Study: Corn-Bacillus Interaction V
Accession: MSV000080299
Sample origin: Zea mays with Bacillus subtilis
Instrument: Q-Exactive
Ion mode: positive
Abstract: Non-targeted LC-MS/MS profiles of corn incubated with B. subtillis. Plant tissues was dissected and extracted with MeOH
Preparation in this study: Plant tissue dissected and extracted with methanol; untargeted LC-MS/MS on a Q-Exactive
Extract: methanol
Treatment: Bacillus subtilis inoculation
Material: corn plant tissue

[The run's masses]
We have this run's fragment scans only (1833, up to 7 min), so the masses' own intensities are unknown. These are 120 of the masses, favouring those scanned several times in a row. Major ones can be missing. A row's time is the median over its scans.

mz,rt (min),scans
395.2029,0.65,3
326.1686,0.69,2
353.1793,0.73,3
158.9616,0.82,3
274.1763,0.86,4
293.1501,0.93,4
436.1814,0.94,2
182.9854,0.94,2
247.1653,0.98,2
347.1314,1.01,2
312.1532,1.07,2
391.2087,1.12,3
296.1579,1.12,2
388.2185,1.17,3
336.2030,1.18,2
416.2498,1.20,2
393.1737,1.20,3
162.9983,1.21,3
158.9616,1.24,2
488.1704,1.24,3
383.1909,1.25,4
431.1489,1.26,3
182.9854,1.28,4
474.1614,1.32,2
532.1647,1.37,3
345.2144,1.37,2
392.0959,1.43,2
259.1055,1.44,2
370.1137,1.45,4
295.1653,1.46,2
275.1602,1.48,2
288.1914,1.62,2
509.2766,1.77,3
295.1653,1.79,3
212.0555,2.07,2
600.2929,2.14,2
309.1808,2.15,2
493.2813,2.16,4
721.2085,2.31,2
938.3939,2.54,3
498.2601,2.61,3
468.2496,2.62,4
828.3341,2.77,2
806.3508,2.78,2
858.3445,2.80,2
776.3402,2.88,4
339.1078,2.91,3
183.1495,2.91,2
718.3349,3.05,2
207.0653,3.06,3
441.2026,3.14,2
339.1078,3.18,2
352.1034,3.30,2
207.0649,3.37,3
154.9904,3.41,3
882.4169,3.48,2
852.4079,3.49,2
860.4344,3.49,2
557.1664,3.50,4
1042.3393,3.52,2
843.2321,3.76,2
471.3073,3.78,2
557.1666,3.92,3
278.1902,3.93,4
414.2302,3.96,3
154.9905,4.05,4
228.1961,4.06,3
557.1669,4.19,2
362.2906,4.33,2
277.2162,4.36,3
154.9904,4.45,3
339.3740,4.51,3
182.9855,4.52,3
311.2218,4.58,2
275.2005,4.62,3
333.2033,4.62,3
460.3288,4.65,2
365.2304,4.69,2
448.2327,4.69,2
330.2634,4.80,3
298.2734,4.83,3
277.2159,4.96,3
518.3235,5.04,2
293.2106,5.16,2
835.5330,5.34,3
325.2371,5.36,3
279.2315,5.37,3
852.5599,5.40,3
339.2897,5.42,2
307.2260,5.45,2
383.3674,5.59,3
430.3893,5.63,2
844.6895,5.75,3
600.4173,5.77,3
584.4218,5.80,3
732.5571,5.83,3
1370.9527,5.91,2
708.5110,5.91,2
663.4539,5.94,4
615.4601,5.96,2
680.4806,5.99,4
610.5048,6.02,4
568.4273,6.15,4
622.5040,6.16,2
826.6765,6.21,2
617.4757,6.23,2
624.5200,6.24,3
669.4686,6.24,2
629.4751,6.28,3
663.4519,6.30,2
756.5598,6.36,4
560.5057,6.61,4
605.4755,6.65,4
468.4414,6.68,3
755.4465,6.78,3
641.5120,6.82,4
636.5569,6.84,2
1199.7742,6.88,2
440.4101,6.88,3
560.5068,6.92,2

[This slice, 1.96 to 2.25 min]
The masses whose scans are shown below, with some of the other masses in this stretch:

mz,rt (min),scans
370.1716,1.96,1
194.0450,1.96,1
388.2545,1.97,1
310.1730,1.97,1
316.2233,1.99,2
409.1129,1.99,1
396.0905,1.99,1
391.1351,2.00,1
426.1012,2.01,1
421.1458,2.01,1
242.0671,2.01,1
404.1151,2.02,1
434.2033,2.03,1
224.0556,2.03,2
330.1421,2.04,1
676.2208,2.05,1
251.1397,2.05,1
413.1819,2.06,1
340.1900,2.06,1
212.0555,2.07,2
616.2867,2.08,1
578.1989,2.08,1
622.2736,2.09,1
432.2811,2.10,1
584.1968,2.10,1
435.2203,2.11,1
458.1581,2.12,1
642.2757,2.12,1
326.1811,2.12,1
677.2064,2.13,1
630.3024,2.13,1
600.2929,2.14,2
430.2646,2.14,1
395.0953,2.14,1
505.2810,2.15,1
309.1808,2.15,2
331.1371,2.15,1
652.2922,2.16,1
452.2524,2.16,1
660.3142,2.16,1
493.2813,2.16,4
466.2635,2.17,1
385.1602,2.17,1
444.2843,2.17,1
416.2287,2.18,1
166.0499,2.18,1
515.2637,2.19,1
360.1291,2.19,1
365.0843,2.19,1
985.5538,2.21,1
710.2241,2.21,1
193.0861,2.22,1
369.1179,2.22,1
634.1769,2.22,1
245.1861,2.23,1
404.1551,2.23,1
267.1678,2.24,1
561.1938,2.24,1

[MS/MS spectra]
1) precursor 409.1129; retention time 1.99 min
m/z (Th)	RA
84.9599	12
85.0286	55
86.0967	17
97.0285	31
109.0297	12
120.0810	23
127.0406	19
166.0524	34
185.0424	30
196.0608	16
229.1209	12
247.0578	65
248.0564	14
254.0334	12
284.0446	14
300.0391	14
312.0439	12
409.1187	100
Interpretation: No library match. No formula scored well. By mass alone: 120.0810 C8H10N+, 86.0967 C5H12N+, 85.0286 C4H5O2+.

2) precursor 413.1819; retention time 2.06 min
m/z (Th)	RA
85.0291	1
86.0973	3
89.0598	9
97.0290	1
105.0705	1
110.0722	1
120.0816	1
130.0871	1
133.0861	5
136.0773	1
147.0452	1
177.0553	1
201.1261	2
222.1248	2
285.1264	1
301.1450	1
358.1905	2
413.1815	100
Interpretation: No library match. No formula scored well. By mass alone: 130.0871 C6H12NO2+, 120.0816 C8H10N+, 105.0705 C8H9+, 97.0290 C5H5O2+, 89.0598 C4H9O2+, 86.0973 C5H12N+, 85.0291 C4H5O2+.

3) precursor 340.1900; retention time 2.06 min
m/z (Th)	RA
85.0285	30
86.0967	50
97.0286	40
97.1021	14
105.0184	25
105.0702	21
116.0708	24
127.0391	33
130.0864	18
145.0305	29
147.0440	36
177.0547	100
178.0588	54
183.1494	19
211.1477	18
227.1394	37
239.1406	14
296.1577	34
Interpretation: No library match. Ranked ion formulas (unconfirmed): C13H30N3O5S+, score 0.08. Losses from the precursor: C5H7NO3 to 211.1477. By mass alone: 116.0708 C5H10NO2+, 105.0702 C8H9+, 105.0184 C3H5O4+, 97.1021 C7H13+, 86.0967 C5H12N+, 85.0285 C4H5O2+.

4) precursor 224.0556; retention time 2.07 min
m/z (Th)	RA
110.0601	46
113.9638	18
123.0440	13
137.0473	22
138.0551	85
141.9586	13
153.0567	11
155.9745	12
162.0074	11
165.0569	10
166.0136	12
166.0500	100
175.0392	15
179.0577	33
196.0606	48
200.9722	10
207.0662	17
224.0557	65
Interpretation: The ion is C10H10NO5+. This scan alone may not settle the call.
Chance of each structure:
- 6,7-dimethoxy-4H-1,4-benzoxazine-2,3-dione, COc1cc2[nH]c(=O)c(=O)oc2cc1OC as [M+H]+, p=7%
- 2,4-Dihydroxy-7,8-dimethoxy-2H-1,4-benzoxazin-3(4H)-one, COc1ccc2c(c1OC)OC(O)C(=O)N2O as [M+H-H2O]+, p=5%
- not listed, p=88%
Peak formulas, by exact mass:
- 224.0557: precursor
- 196.0606: C9H10NO4+ (loss of CO)
- 179.0577: C9H9NO3+•
- 166.0500: C8H8NO3+ (loss of C2H2O2)
- 166.0136: C7H4NO4+ (loss of C3H6O)
- 138.0551: C7H8NO2+ (loss of C3H2O3)
- 137.0473: C7H7NO2+•
- 123.0440: C7H7O2+ (loss of C3H3NO3)
- 110.0601: C6H8NO+ (loss of C4H2O4)

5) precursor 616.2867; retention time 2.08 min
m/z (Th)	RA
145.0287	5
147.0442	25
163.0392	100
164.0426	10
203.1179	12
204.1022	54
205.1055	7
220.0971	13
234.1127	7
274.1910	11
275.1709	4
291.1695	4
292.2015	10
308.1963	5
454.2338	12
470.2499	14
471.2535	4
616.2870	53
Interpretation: Likely formula C31H41N3O10 ([M+H]+, ion C31H42N3O10+).
Peak formulas, by exact mass:
- 616.2870: precursor
- 470.2499: C22H36N3O8+ (loss of C9H6O2)
- 454.2338: C25H32N3O5+ (loss of C6H10O5)
- 308.1963: C16H26N3O3+
- 292.2015: C16H26N3O2+
- 291.1695: C16H23N2O3+
- 274.1910: C16H24N3O+
- 234.1127: C13H16NO3+
- 220.0971: C12H14NO3+
- 204.1022: C12H14NO2+
- 203.1179: C12H15N2O+
- 163.0392: C9H7O3+
- 147.0442: C9H7O2+
- 145.0287: C9H5O2+

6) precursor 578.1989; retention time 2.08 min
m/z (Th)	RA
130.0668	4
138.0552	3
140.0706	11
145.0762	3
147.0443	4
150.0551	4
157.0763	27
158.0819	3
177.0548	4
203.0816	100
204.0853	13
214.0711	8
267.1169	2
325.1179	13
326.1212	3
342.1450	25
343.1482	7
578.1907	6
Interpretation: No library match. Ranked ion formulas (unconfirmed): C18H38N5O12P2+, score 0.09. By mass alone: 157.0763 C10H9N2+.

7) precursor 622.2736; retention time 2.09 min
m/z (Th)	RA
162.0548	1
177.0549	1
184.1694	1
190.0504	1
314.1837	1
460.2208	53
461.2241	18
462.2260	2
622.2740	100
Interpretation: Likely formula C31H41N3O9 ([M+Na]+, ion C31H41N3NaO9+).
Chance of each structure for C31H41N3O9 [M+Na]+:
- O=C1CC(c2ccc(OC3OC(CO)C(O)C(O)C3O)cc2)NCCCCN(C(=O)C=Cc2ccc(O)cc2)CCCN1 (in silico), p=9%
- NCCCNCCCC(C(=O)C=Cc1ccc(O)cc1)N(C(=O)C=Cc1ccc(O)cc1)C1OC(CO)C(O)C(O)C1O, p=9%
- O=C(C=Cc1ccc(O)cc1)NCCCCNCCCNC(=O)C=Cc1ccc(OC2OC(CO)C(O)C(O)C2O)cc1 (in silico), p=3%
- O=C(C=Cc1ccc(OC2OC(CO)C(O)C(O)C2O)cc1)NCCCCNCCCNC(=O)C=Cc1ccc(O)cc1 (in silico), p=3%
- not listed, p=76%
Peak formulas, by exact mass:
- 622.2740: precursor
- 460.2208: C25H31N3NaO4+ (loss of C6H10O5)

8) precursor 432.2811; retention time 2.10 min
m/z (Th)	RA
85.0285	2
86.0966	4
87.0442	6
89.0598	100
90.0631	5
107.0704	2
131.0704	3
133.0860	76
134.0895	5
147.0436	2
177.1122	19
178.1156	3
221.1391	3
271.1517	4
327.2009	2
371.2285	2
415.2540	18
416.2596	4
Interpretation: Likely Nonaethylene glycol, OCCOCCOCCOCCOCCOCCOCCOCCOCCO (C18H38O10, [M+NH4]+).
Chance of each structure for C18H38O10 [M+NH4]+:
- Nonaethylene glycol, OCCOCCOCCOCCOCCOCCOCCOCCOCCO, p=87%
- not listed, p=13%
Peak formulas, by exact mass:
- 415.2540: C18H39O10+ (loss of NH3)
- 177.1122: C8H17O4+ (*CCOCCOCCOCCO)
- 133.0860: C6H13O3+ (*CCOCCOCCO)
- 89.0598: C4H9O2+ (*CCOCCO)
- 87.0442: C4H7O2+

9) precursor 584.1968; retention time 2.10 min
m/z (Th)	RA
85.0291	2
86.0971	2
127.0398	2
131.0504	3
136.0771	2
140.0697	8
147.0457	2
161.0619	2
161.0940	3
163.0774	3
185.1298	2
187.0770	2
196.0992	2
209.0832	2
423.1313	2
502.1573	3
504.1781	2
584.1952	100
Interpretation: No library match. No formula scored well. By mass alone: 127.0398 C6H7O3+, 86.0971 C5H12N+, 85.0291 C4H5O2+.

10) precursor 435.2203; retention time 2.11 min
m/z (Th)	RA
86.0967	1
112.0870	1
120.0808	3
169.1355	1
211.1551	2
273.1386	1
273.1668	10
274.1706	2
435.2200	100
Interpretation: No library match. No formula scored well. Losses from the precursor: C6H10O5 to 273.1668. By mass alone: 120.0808 C8H10N+, 86.0967 C5H12N+.

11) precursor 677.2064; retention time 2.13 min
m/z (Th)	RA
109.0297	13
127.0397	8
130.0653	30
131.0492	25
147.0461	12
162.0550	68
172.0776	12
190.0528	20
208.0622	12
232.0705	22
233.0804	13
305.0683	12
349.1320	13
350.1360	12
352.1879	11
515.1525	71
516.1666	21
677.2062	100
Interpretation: The ion is C30H38NaO16+. This ion alone may not settle the call.

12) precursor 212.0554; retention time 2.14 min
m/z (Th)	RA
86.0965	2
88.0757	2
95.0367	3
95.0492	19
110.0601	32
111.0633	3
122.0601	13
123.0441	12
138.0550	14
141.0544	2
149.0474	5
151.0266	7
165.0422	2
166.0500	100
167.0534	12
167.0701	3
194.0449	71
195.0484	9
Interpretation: Likely DIMBOA, COc1ccc2c(c1)OC(O)C(=O)N2O (C9H9NO5, [M+H]+).
Chance of each structure for C9H9NO5 [M+H]+:
- DIMBOA, COc1ccc2c(c1)OC(O)C(=O)N2O, p=79%
- not listed, p=21%
Peak formulas, by exact mass:
- 194.0449: C9H8NO4+ (loss of H2O)
- 166.0500: C8H8NO3+ (loss of CH2O2)
- 138.0550: C7H8NO2+ (loss of C2H2O3)
- 123.0441: C7H7O2+ (loss of C2H3NO3)
- 122.0601: C7H8NO+ (loss of C2H2O4)
- 110.0601: C6H8NO+ (loss of C3H2O4)
- 95.0492: C6H7O+ (loss of C3H3NO4)

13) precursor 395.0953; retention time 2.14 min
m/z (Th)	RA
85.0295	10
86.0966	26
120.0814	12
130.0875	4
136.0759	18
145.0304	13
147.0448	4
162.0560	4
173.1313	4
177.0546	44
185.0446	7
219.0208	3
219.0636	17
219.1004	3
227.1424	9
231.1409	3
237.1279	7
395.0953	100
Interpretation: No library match. No formula scored well. Losses from the precursor: C6H8O6 to 219.0636. By mass alone: 120.0814 C8H10N+, 86.0966 C5H12N+.

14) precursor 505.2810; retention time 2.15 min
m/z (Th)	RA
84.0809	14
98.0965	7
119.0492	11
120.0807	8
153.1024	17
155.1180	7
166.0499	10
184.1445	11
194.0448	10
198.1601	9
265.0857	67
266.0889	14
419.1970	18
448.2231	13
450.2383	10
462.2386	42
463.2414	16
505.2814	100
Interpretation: Tentative composition C29H37N4O4+.
Peak formulas, by exact mass:
- 505.2814: precursor
- 462.2386: C27H32N3O4+ (loss of C2H5N)
- 450.2383: C26H32N3O4+ (loss of C3H5N)
- 448.2231: C26H30N3O4+ (loss of C3H7N)
- 419.1970: C25H27N2O4+ (loss of C4H10N2)
- 265.0857: C17H13O3+
- 198.1601: C10H20N3O+
- 194.0448: C9H8NO4+
- 184.1445: C9H18N3O+
- 166.0499: C8H8NO3+
- 155.1180: C8H15N2O+
- 153.1024: C8H13N2O+
- 120.0807: C8H10N+
- 119.0492: C8H7O+
- 98.0965: C6H12N+
- 84.0809: C5H10N+

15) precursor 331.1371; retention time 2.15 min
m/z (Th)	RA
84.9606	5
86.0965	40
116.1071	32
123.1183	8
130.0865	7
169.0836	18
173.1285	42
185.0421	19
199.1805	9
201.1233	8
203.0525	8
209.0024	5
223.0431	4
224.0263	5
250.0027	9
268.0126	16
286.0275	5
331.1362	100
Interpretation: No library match. No formula scored well. Losses from the precursor: C6H10O5 to 169.0836. By mass alone: 86.0965 C5H12N+.

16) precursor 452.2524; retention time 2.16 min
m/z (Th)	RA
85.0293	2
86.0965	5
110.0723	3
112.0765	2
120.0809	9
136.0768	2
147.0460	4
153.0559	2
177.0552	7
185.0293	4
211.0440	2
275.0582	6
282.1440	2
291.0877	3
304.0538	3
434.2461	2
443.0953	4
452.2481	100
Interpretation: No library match. No formula scored well. By mass alone: 120.0809 C8H10N+, 112.0765 C6H10NO+, 86.0965 C5H12N+, 85.0293 C4H5O2+.

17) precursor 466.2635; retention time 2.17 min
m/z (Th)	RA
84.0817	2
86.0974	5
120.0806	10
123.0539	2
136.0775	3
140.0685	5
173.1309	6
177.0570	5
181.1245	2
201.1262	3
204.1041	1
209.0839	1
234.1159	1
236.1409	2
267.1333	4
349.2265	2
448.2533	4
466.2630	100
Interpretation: Likely formula C20H37N5O6 ([M+Na]+, ion C20H37N5NaO6+). This ion alone may not settle the call.
Peak formulas, by exact mass:
- 466.2630: precursor
- 448.2533: C20H35N5NaO5+ (loss of H2O)
- 234.1159: C16H14N2+•
- 209.0839: C14H11NO+•
- 177.0570: C13H7N+•
- 140.0685: C5H11NNaO2+
- 120.0806: C8H10N+
- 86.0974: C5H12N+
- 84.0817: C5H10N+

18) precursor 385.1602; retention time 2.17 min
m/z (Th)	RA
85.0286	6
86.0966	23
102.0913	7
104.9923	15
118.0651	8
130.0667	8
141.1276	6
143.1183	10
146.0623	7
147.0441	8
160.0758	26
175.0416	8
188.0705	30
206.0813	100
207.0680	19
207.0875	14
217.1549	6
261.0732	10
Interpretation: Likely formula C17H21NO8 ([M+NH4]+, ion C17H25N2O8+).
Peak formulas, by exact mass:
- 261.0732: C9H13N2O7+ (loss of C8H12O)
- 217.1549: C10H21N2O3+ (loss of C7H4O5)
- 207.0680: C14H9NO+•
- 206.0813: C11H12NO3+ (loss of C6H13NO5)
- 188.0705: C11H10NO2+ (loss of C6H15NO6)
- 160.0758: C10H10NO+
- 147.0441: C9H7O2+
- 143.1183: C7H15N2O+
- 141.1276: C9H17O+
- 118.0651: C8H8N+
- 102.0913: C5H12NO+
- 86.0966: C5H12N+
- 85.0286: C4H5O2+

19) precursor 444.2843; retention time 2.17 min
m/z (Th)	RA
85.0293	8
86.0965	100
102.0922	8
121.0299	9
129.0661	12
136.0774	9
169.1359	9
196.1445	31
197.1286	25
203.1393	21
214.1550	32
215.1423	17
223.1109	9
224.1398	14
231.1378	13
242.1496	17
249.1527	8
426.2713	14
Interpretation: Elutes with scan 17, and the two masses fit one molecule, C20H37N5O6, as [M+Na]+ there and [M+H]+ here. The ion is then C20H38N5O6+.
Peak formulas, by exact mass:
- 426.2713: C20H36N5O5+ (loss of H2O)
- 242.1496: C11H20N3O3+
- 231.1378: C15H19O2+
- 224.1398: C11H18N3O2+
- 223.1109: C16H15O+
- 215.1423: C15H19O+
- 214.1550: C10H20N3O2+
- 203.1393: C9H19N2O3+
- 197.1286: C10H17N2O2+
- 196.1445: C10H18N3O+
- 129.0661: C5H9N2O2+
- 102.0922: C5H12NO+
- 86.0965: C5H12N+
- 85.0293: C4H5O2+

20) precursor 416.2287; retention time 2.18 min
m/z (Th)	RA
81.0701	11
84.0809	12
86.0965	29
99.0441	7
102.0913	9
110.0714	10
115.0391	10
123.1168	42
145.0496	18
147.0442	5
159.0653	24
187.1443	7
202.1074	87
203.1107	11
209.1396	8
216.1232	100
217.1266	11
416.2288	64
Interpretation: Likely formula C20H33NO8 ([M+H]+, ion C20H34NO8+). This scan alone may not settle the call.
Peak formulas, by exact mass:
- 416.2288: precursor
- 216.1232: C10H18NO4+
- 209.1396: C9H21O5+
- 202.1074: C9H16NO4+
- 159.0653: C7H11O4+
- 147.0442: C9H7O2+
- 145.0496: C6H9O4+
- 123.1168: C9H15+
- 115.0391: C5H7O3+
- 102.0913: C5H12NO+
- 99.0441: C5H7O2+
- 86.0965: C5H12N+
- 84.0809: C5H10N+
- 81.0701: C6H9+

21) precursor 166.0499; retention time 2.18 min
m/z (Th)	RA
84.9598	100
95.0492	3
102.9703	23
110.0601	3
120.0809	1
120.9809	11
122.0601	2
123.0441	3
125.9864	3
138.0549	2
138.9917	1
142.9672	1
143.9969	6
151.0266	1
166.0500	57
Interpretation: The ion is C8H8NO3+. May be an in-source fragment. Some main peaks are unassigned, so the spectrum may be mixed.

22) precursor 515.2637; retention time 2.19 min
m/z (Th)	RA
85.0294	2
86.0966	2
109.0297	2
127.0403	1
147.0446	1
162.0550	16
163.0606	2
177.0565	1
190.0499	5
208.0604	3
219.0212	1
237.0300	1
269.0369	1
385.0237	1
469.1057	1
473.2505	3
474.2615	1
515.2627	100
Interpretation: Likely formula C28H36N4O4 ([M+Na]+, ion C28H36N4NaO4+). This ion alone may not settle the call.
Peak formulas, by exact mass:
- 515.2627: precursor
- 473.2505: C26H34N4NaO3+ (loss of C2H2O)
- 208.0604: C10H10NO4+
- 190.0499: C10H8NO3+
- 162.0550: C9H8NO2+
- 147.0446: C9H7O2+
- 86.0966: C5H12N+
- 85.0294: C4H5O2+

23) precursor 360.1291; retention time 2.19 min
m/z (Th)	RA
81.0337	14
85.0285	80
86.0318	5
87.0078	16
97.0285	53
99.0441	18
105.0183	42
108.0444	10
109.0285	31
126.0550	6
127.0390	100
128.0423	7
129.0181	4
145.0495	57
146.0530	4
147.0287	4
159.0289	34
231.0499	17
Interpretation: Likely O=C(O)CC(=O)OCC1OC(Oc2ccccc2)C(O)C(O)C1O or a close isomer (C15H18O9, [M+NH4]+).
Peak formulas, by exact mass:
- 231.0499: C9H11O7+ (loss of C6H11NO2)
- 159.0289: C6H7O5+
- 147.0287: C5H7O5+
- 145.0495: C6H9O4+
- 129.0181: C5H5O4+
- 127.0390: C6H7O3+
- 109.0285: C6H5O2+
- 105.0183: C3H5O4+
- 99.0441: C5H7O2+
- 97.0285: C5H5O2+
- 87.0078: C3H3O3+
- 85.0285: C4H5O2+
- 81.0337: C5H5O+

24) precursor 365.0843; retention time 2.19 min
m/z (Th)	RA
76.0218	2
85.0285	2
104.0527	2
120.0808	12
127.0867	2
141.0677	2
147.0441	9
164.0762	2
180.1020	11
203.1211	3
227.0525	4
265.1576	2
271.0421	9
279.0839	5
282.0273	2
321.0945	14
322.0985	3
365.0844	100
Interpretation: Elutes with scan 23, and together they fit one molecule, C15H18O9, as [M+NH4]+ there and [M+Na]+ here. Going by this scan only: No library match. No formula scored well. Losses from the precursor: CO2 to 321.0945, C3H2O3 to 279.0839. By mass alone: 120.0808 C8H10N+, 85.0285 C4H5O2+.

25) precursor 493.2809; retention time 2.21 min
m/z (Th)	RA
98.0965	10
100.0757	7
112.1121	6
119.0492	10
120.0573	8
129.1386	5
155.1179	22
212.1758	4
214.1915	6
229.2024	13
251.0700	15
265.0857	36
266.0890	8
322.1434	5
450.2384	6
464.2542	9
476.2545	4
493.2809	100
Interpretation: Comes out with scan 22, and together they fit one molecule, C28H36N4O4, as [M+Na]+ there and [M+H]+ here. [M+H]+ of C28H36N4O4; a weak lead is O=C1C2c3cc(ccc3OC2c2ccc(O)cc2)C2CC(O)=NCCCN1CCCCNCCCN2 or something close to it. Likely class: 2-arylbenzofuran flavonoids.
Chance of each structure for C28H36N4O4 [M+H]+:
- O=C1C2c3cc(ccc3OC2c2ccc(O)cc2)C2CC(O)=NCCCN1CCCCNCCCN2, p=35%
- O=C1CC2NCCCNCCCCN(CCCN1)C(=O)C=Cc1ccc(O)c(c1)Oc1ccc2cc1, p=12%
- O=C1CC2NCCCNCCCCN(CCCN1)C(=O)C1c3c(cccc32)OC1c1ccc(O)cc1, p=11%
- O=C1CC2NCCCCNCCCN(CCCN1)C(=O)C1c3cc2ccc3OC1c1ccc(O)cc1, p=6%
- not listed, p=36%
Peak formulas, by exact mass:
- 493.2809: precursor
- 476.2545: C28H34N3O4+ (loss of NH3)
- 464.2542: C27H34N3O4+ (loss of CH3N)
- 450.2384: C26H32N3O4+ (loss of C2H5N)
- 322.1434: C20H20NO3+ (loss of C8H17N3O)
- 265.0857: C17H13O3+
- 251.0700: C16H11O3+
- 229.2024: C11H25N4O+
- 214.1915: C11H24N3O+
- 212.1758: C11H22N3O+
- 155.1179: C8H15N2O+
- 129.1386: C7H17N2+
- 120.0573: C8H8O+•
- 119.0492: C8H7O+
- 112.1121: C7H14N+
- 100.0757: C5H10NO+
- 98.0965: C6H12N+

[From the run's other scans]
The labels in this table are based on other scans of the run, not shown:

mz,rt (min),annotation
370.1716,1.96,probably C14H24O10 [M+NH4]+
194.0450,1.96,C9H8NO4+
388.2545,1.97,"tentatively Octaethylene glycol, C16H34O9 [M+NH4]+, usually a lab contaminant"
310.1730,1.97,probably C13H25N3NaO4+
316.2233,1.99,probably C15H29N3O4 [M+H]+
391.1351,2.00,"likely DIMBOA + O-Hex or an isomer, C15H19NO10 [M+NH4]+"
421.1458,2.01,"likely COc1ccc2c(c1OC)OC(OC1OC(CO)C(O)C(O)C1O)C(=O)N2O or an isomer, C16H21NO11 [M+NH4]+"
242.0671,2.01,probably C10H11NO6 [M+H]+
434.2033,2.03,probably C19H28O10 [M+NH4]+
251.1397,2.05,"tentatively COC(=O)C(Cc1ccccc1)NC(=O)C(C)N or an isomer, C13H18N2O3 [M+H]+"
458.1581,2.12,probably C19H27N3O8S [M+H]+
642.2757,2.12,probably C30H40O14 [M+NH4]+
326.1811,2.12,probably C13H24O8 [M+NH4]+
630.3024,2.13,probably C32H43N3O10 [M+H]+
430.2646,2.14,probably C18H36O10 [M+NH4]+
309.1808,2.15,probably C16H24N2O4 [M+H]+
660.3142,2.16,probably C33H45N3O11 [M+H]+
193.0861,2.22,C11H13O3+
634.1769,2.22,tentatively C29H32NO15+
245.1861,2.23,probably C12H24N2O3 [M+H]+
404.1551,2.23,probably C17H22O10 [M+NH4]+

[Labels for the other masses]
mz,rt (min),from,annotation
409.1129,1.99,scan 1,unknown
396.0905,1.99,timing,probably [M+Na]+ of the molecule that gives 391.1351 (likely DIMBOA + O-Hex or an isomer)
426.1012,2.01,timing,probably [M+Na]+ of the molecule that gives 421.1458 (C16H21NO11)
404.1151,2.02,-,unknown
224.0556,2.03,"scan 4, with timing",probably [M+H-H2O]+ of the molecule that gives 242.0671 (C10H11NO6)
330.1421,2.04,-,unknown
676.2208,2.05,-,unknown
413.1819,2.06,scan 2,unknown
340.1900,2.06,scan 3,unknown
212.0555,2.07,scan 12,"likely DIMBOA, C9H9NO5 [M+H]+"
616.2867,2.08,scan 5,probably C31H41N3O10 [M+H]+
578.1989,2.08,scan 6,unknown
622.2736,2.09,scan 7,probably C31H41N3O9 [M+Na]+
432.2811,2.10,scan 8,"likely Nonaethylene glycol, C18H38O10 [M+NH4]+, usually a lab contaminant"
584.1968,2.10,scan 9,unknown
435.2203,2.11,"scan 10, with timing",probably [M+Na]+ of the molecule that gives 430.2646 (C18H36O10)
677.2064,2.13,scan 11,probably C30H38NaO16+
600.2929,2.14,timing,probably [M+H]+ of the molecule that gives 622.2736 (C31H41N3O9)
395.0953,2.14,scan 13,unknown
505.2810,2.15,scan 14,tentatively C29H37N4O4+
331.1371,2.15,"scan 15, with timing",probably [M+Na]+ of the molecule that gives 326.1811 (C13H24O8)
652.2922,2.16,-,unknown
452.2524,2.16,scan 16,unknown
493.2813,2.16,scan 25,"tentatively O=C1C2c3cc(ccc3OC2c2ccc(O)cc2)C2CC(O)=NCCCN1CCCCNCCCN2 or an isomer, C28H36N4O4 [M+H]+"
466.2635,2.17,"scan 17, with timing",probably [M+Na]+ of the molecule that gives 444.2843 (C20H37N5O6)
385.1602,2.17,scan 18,probably C17H21NO8 [M+NH4]+
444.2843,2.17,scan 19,probably C20H37N5O6 [M+H]+
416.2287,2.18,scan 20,probably C20H33NO8 [M+H]+
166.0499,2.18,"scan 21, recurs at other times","probably C8H8NO3+ (the spectrum may be mixed) (perhaps background, or a peak's tail)"
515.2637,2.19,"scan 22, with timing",probably [M+Na]+ of the molecule that gives 493.2813 (C28H36N4O4)
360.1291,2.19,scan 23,"likely O=C(O)CC(=O)OCC1OC(Oc2ccccc2)C(O)C(O)C1O or an isomer, C15H18O9 [M+NH4]+"
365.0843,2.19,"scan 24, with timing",probably [M+Na]+ of the molecule that gives 360.1291 (likely O=C(O)CC(=O)OCC1OC(Oc2ccccc2)C(O)C(O)C1O or an isomer)
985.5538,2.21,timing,probably [2M+H]+ of the molecule that gives 493.2813 (C28H36N4O4)
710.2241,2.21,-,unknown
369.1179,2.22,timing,probably [M+H-H2O]+ of the molecule that gives 404.1551 (C17H22O10)
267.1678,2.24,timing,probably [M+Na]+ of the molecule that gives 245.1861 (C12H24N2O3)
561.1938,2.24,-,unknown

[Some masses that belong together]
- At 2.00 min, 2 masses probably come from one molecule, likely DIMBOA + O-Hex or an isomer (C15H19NO10): 391.1351 [M+NH4]+ and 396.0905 [M+Na]+.
- At 2.01 min, 2 masses probably come from one molecule, likely COc1ccc2c(c1OC)OC(OC1OC(CO)C(O)C(O)C1O)C(=O)N2O or an isomer (C16H21NO11): 421.1458 [M+NH4]+ and 426.1012 [M+Na]+.
- At 2.01 min, 2 masses probably come from one molecule, C10H11NO6: 242.0671 [M+H]+ and 224.0556 [M+H-H2O]+.
- At 2.09 min, 2 masses probably come from one molecule, C31H41N3O9: 622.2736 [M+Na]+ and 600.2929 [M+H]+.
- At 2.12 min, 2 masses probably come from one molecule, C13H24O8: 326.1811 [M+NH4]+ and 331.1371 [M+Na]+.
- At 2.14 min, 2 masses probably come from one molecule, C18H36O10: 430.2646 [M+NH4]+ and 435.2203 [M+Na]+.
- At 2.16 min, 3 masses probably come from one molecule, tentatively O=C1C2c3cc(ccc3OC2c2ccc(O)cc2)C2CC(O)=NCCCN1CCCCNCCCN2 or an isomer (C28H36N4O4): 493.2813 [M+H]+, 515.2637 [M+Na]+ and 985.5538 [2M+H]+.
- At 2.17 min, 2 masses probably come from one molecule, C20H37N5O6: 444.2843 [M+H]+ and 466.2635 [M+Na]+.
- At 2.19 min, 2 masses probably come from one molecule, likely O=C(O)CC(=O)OCC1OC(Oc2ccccc2)C(O)C(O)C1O or an isomer (C15H18O9): 360.1291 [M+NH4]+ and 365.0843 [M+Na]+.
- At 2.23 min, 2 masses probably come from one molecule, C12H24N2O3: 245.1861 [M+H]+ and 267.1678 [M+Na]+.
- At 2.23 min, 2 masses probably come from one molecule, C17H22O10: 404.1551 [M+NH4]+ and 369.1179 [M+H-H2O]+.